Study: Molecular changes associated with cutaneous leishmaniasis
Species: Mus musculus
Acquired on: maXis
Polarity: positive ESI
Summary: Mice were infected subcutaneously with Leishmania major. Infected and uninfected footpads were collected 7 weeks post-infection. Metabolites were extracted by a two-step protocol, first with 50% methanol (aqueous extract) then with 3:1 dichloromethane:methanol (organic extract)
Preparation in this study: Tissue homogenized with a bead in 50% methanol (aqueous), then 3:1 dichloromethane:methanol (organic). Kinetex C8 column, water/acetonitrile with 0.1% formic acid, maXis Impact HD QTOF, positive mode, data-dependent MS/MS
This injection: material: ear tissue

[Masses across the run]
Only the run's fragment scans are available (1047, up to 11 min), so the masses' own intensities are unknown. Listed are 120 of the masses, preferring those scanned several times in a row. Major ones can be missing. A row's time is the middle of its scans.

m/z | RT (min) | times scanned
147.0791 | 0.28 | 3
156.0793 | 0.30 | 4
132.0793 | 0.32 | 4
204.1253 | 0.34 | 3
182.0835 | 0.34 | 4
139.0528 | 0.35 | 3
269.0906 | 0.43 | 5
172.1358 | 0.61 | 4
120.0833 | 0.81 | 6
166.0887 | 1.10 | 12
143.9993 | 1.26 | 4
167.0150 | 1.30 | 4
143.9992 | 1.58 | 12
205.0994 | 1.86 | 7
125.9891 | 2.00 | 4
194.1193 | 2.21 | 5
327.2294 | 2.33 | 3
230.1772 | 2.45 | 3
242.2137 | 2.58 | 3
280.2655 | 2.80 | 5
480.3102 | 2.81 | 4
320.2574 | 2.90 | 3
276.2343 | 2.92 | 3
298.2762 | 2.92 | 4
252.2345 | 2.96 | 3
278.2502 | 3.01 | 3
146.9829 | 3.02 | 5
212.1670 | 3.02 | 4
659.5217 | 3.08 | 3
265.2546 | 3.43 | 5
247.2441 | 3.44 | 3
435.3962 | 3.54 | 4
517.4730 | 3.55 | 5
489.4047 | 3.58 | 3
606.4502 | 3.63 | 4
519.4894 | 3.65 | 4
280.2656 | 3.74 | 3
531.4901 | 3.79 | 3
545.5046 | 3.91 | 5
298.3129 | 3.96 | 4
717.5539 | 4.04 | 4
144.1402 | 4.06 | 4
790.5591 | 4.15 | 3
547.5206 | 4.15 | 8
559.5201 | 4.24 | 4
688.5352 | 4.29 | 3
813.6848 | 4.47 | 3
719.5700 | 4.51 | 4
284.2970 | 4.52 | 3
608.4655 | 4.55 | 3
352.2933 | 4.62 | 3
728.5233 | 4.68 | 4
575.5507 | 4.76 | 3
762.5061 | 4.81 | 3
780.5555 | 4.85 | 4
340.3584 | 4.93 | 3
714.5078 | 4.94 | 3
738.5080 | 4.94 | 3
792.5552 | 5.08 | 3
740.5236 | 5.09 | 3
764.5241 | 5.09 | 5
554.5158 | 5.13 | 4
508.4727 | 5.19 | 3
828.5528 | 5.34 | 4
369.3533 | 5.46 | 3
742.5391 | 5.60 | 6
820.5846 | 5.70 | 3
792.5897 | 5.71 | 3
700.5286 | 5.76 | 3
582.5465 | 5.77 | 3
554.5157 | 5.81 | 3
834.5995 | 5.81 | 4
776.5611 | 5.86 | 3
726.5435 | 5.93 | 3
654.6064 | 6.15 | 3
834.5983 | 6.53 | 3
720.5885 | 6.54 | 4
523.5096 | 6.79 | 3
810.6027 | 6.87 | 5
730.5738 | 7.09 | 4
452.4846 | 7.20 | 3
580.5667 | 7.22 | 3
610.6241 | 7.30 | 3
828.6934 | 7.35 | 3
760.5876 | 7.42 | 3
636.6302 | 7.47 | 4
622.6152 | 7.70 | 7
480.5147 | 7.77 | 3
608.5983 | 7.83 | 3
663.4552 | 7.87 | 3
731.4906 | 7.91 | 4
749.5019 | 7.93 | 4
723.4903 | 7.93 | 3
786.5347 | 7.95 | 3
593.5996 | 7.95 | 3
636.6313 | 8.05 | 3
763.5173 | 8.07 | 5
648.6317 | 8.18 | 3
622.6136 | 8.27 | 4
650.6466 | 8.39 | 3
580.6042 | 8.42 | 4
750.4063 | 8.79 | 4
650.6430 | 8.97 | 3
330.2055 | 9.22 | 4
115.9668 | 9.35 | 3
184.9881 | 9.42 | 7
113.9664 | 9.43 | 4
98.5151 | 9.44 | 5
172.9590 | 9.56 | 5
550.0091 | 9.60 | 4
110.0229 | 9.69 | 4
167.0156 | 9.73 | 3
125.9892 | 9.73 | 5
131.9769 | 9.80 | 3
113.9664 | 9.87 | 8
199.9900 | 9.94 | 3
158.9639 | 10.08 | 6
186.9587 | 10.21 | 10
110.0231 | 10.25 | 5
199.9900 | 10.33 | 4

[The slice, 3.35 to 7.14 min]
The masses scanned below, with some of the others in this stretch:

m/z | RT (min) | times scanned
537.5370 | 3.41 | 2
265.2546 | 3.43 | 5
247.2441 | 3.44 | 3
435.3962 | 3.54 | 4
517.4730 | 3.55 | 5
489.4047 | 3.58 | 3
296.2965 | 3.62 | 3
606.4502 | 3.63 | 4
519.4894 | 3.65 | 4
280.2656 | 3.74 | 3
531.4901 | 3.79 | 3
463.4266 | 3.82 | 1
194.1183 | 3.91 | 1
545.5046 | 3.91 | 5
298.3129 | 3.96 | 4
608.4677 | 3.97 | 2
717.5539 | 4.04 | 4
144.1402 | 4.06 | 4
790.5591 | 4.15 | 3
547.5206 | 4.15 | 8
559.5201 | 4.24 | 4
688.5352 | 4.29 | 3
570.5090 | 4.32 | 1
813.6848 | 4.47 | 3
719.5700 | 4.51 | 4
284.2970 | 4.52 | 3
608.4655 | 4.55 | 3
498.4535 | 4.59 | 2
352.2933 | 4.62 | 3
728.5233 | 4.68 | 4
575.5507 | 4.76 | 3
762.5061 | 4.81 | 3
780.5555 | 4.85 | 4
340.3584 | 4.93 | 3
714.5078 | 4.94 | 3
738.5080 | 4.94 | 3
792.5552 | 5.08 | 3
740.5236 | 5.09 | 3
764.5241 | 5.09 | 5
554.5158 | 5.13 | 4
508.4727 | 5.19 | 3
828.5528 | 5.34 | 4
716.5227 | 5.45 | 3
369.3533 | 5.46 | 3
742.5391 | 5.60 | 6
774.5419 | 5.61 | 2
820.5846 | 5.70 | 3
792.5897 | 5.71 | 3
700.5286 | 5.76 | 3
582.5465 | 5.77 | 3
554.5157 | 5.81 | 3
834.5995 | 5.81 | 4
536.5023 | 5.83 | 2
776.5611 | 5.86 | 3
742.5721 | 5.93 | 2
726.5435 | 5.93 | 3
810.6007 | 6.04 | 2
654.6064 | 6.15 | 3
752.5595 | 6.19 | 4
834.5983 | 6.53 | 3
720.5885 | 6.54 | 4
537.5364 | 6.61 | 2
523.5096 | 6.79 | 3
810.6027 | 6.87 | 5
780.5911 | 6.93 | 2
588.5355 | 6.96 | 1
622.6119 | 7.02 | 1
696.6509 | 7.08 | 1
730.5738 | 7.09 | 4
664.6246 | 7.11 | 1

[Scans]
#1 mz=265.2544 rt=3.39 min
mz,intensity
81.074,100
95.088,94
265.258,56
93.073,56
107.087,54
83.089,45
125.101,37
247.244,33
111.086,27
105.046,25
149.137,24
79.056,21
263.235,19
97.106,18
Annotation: Mass differences fit H2O to 247.244. Small ions: 107.087 C8H11+.

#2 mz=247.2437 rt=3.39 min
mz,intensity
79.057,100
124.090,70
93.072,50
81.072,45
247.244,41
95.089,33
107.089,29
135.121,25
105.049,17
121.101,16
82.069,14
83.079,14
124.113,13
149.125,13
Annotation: Best ion formula, uncertain: C18H31+. A better scan would help confirm this. Some main peaks are unassigned, so the spectrum may be mixed.

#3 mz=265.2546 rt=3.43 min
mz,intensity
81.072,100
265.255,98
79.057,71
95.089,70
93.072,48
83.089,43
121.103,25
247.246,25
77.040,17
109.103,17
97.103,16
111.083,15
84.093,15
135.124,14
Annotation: Composition C18H33O+; not identified further. Some main peaks are unassigned, so the spectrum may be mixed.

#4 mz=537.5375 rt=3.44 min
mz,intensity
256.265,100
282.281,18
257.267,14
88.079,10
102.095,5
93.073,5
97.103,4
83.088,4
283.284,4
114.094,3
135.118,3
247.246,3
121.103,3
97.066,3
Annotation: Candidate ion formulas, none certain: C34H69N2O2+, score 0.24.

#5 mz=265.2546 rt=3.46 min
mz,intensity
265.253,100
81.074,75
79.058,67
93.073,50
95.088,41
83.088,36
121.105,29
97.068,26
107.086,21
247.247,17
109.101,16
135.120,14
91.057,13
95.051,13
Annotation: Composition C18H33O+; not identified further. Some main peaks are unassigned, so the spectrum may be mixed.

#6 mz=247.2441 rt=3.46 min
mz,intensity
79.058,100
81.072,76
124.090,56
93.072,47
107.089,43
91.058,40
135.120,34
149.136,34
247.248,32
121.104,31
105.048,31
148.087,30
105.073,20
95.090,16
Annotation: Best ion formula, uncertain: C18H31+. The call may need more than this one scan. Some main peaks are unassigned, so the spectrum may be mixed.

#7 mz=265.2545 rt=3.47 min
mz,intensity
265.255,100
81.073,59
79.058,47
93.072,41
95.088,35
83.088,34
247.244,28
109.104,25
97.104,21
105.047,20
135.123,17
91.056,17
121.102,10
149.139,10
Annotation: Composition C18H33O+; not identified further. Some main peaks are unassigned, so the spectrum may be mixed.

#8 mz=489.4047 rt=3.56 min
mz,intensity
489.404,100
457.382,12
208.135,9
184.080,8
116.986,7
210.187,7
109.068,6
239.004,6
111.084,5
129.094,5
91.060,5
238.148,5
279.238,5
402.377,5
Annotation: Mass differences fit CH4O to 457.382.

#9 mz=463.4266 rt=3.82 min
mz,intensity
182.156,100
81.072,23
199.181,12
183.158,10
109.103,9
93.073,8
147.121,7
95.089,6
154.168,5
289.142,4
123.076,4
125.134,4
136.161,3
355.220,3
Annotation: Best ion formula, uncertain: C29H55N2O2+. Some main peaks are unassigned, so the spectrum may be mixed.

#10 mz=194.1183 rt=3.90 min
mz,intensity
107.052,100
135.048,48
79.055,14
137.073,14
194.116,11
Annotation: Composition C11H16NO2+; not identified further. Some main peaks are unassigned, so the spectrum may be mixed.

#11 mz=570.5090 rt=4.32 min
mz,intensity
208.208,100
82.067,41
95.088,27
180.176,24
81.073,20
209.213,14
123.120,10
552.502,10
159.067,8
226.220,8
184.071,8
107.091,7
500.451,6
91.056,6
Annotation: A weak lead: Cer 34:1;O4, C34H67NO5, [M+H]+. Confidence 0.53.
Fragment ions: 91.056 C7H7+ | 159.067 C7H11O4+ | 180.176 C12H22N+ | 208.208 C14H26N+ | 552.502 C34H66NO4+

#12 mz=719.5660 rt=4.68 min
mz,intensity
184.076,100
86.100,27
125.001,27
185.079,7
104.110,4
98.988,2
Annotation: C39H80N2O7P+; most likely C39H79N2O7P as [M+H]+. No structure assigned. Confidence 0.87.
Fragment ions: 125.001 C2H6O4P+ | 184.076 C12H10NO+

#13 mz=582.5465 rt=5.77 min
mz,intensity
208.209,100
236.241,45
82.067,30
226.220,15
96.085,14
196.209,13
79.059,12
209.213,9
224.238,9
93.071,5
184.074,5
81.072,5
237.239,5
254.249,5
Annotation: Best ion formula, uncertain: C36H72NO4+. Some main peaks are unassigned, so the spectrum may be mixed.

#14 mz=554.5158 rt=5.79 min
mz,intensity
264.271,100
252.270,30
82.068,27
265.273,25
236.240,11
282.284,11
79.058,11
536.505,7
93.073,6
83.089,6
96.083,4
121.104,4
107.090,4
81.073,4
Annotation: A weak lead: Cer 34:1;O3, C34H67NO4, [M+H]+. A better scan would help confirm this. Confidence 0.69.
Fragment ions: 252.270 C17H34N+ | 264.271 C18H34N+ | 536.505 C34H66NO3+

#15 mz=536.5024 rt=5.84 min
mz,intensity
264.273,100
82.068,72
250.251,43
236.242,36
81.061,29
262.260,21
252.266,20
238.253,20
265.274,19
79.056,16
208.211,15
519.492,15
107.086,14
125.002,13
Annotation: Comes out with scan 14, and the two masses fit one molecule, C34H67NO4, as [M+H]+ there and [M+H-H2O]+ here. So this ion is probably C34H66NO3+.

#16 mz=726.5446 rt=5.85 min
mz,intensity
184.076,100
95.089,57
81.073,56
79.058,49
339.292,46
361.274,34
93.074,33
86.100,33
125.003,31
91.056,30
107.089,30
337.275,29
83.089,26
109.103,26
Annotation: Composition C41H77NO7P+; not identified further. A better scan would help confirm this. Some main peaks are unassigned, so the spectrum may be mixed.

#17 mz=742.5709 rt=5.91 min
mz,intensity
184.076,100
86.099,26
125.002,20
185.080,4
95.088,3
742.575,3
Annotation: [M+H]+ of PC O-34:3, C42H80NO7P (rule-based lipid annotation).
Fragment ions: 184.076 C12H10NO+ | 742.575 C42H81NO7P+ (precursor)

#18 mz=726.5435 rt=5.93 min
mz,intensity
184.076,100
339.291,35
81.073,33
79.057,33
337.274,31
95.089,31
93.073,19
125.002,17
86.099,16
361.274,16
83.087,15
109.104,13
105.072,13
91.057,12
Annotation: Best ion formula, uncertain: C41H77NO7P+. A better scan would help confirm this. Confidence 0.75.
Fragment ions: 184.076 C12H10NO+ | 337.274 C21H37O3+ | 339.291 C21H39O3+ | 361.274 C23H37O3+

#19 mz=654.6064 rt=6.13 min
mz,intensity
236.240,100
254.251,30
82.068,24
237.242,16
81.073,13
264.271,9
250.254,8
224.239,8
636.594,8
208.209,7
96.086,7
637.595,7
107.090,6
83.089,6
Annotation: Best ion formula, uncertain: C40H80NO5+. Some main peaks are unassigned, so the spectrum may be mixed.

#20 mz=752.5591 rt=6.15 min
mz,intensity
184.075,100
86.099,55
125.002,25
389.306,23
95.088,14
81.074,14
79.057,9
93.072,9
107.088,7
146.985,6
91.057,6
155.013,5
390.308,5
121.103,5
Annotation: Best ion formula, uncertain: C43H79NO7P+.
Fragment ions: 146.985 C4H4O4P+ | 389.306 C25H41O3+

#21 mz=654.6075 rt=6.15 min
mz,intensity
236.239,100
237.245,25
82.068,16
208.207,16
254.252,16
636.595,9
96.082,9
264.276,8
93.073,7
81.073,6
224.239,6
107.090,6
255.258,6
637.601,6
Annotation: A weak lead: Cer 40:1;O4, C40H79NO5, [M+H]+. Confidence 0.61.
Fragment ions: 208.207 C14H26N+ | 224.239 C15H30N+ | 236.239 C16H30N+ | 636.595 C40H78NO4+

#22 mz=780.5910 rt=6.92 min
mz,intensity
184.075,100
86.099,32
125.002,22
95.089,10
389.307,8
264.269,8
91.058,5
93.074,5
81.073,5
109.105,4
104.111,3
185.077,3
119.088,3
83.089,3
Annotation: Best ion formula, uncertain: C45H83NO7P+. Confidence 0.88. Class: Glycerophospholipids.
Fragment ions: 184.075 C12H10NO+ | 264.269 C18H34N+ | 389.307 C25H41O3+

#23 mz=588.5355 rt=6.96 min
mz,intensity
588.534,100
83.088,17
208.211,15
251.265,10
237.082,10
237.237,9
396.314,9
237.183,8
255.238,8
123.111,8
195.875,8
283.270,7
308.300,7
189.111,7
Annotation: Composition C36H71NNaO3+; not identified further. Another ion of the same compound would help confirm this.

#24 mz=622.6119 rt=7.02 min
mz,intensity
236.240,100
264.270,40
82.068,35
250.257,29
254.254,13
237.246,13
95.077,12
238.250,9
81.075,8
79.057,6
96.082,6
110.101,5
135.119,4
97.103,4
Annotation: A weak lead: Cer 40:1;O2, C40H79NO3, [M+H]+. Confidence 0.59.
Fragment ions: 236.240 C16H30N+ | 264.270 C18H34N+

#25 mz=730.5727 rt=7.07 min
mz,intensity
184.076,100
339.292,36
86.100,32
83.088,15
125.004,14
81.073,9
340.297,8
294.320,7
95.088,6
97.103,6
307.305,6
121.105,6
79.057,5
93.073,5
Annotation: C41H81NO7P+; most likely C41H80NO7P as [M+H]+. No structure assigned. A better scan would help confirm this. Confidence 0.72.
Fragment ions: 184.076 C12H10NO+ | 339.292 C21H39O3+

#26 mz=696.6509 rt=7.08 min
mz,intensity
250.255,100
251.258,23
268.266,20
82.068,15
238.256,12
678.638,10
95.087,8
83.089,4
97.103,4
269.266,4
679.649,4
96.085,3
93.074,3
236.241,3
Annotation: C43H86NO5+; most likely C43H85NO5 as [M+H]+. No structure assigned. Confidence 0.85.
Fragment ions: 95.087 C7H11+ | 97.103 C7H13+ | 250.255 C17H32N+ | 268.266 C17H34NO+ | 678.638 C43H84NO4+

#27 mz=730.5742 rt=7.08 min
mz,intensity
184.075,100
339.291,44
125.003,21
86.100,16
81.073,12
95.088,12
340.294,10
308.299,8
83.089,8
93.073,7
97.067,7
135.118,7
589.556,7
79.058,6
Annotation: Composition C41H81NO7P+; not identified further. Confidence 0.97. Class: Glycerophospholipids. A better scan would help confirm this.
Fragment ions: 135.118 C10H15+ | 184.075 C12H10NO+ | 339.291 C21H39O3+ | 589.556 C39H73O3+

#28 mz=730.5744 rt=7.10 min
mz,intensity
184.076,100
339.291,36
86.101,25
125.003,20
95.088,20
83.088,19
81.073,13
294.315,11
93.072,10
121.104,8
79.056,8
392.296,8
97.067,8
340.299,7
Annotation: Composition C41H81NO7P+; not identified further. Confidence 0.97. Class: Glycerophospholipids. A better scan would help confirm this.
Fragment ions: 184.076 C12H10NO+ | 294.315 C20H40N+ | 339.291 C21H39O3+ | 340.299 C24H38N+

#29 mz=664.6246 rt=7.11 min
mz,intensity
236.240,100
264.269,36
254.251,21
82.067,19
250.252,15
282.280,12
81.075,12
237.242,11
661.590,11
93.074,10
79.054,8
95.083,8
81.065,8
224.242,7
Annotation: Small ions: 79.054 C6H7+.

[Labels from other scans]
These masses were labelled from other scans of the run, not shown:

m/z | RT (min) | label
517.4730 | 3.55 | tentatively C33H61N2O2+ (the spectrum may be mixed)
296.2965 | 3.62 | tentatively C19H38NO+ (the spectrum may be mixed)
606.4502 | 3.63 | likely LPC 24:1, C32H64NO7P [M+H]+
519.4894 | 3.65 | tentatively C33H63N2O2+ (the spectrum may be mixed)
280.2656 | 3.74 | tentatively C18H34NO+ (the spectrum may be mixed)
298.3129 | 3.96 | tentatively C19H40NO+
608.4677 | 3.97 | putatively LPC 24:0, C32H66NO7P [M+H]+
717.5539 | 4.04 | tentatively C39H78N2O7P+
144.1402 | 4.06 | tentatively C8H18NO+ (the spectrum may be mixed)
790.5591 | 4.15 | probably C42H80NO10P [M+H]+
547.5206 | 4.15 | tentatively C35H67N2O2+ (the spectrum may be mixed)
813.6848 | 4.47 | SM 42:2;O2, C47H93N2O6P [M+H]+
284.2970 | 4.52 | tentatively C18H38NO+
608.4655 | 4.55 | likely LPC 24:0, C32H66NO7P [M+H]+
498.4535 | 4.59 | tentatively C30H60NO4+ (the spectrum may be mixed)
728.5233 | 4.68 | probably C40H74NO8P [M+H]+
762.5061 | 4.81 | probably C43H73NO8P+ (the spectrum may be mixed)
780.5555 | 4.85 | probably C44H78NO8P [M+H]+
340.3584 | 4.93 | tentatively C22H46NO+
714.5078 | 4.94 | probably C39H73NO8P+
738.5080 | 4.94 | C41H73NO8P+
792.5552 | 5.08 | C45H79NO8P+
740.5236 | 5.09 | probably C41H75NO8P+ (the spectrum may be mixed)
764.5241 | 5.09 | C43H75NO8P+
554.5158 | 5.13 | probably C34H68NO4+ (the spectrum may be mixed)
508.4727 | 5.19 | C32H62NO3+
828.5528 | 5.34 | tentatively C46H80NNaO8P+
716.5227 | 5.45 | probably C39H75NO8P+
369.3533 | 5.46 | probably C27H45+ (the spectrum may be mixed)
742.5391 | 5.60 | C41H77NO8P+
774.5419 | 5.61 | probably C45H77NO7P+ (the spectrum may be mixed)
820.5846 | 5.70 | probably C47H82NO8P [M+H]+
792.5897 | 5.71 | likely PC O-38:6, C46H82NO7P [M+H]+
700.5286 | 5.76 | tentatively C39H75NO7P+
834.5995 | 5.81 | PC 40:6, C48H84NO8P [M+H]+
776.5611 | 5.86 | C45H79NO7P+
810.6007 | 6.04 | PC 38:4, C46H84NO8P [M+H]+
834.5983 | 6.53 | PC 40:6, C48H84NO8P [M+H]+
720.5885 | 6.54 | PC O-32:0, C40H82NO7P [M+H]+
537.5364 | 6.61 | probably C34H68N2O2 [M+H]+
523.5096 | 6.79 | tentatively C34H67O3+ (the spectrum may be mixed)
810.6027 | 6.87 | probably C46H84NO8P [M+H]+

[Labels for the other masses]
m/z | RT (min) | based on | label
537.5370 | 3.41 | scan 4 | unknown
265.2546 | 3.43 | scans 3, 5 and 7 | probably C18H33O+ (the spectrum may be mixed)
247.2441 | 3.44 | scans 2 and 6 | tentatively C18H31+ (the spectrum may be mixed)
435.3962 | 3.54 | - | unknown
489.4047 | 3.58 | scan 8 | unknown
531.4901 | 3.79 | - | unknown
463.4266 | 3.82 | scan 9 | tentatively C29H55N2O2+ (the spectrum may be mixed)
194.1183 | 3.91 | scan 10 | probably C11H16NO2+ (the spectrum may be mixed)
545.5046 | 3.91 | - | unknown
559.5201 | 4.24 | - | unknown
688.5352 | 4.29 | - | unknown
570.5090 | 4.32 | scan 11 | tentatively Cer 34:1;O4, C34H67NO5 [M+H]+
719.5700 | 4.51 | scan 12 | probably C39H79N2O7P [M+H]+
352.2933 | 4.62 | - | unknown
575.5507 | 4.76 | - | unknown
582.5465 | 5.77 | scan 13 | tentatively C36H72NO4+ (the spectrum may be mixed)
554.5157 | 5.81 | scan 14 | tentatively Cer 34:1;O3, C34H67NO4 [M+H]+
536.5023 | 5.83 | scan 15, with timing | probably [M+H-H2O]+ of the molecule that gives 554.5157 (tentatively Cer 34:1;O3)
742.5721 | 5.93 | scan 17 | PC O-34:3, C42H80NO7P [M+H]+
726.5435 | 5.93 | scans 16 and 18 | probably C41H77NO7P+ (the spectrum may be mixed)
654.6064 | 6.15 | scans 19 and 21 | tentatively Cer 40:1;O4, C40H79NO5 [M+H]+
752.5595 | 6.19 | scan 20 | tentatively C43H79NO7P+
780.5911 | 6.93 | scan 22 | tentatively C45H83NO7P+
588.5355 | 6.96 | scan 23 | probably C36H71NNaO3+
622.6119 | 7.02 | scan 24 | tentatively Cer 40:1;O2, C40H79NO3 [M+H]+
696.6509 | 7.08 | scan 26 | probably C43H85NO5 [M+H]+
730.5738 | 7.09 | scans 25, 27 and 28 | probably C41H80NO7P [M+H]+
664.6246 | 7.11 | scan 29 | unknown

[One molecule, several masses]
- At 5.81 min, 2 masses probably come from one molecule, tentatively Cer 34:1;O3 (C34H67NO4): 554.5157 [M+H]+ and 536.5023 [M+H-H2O]+.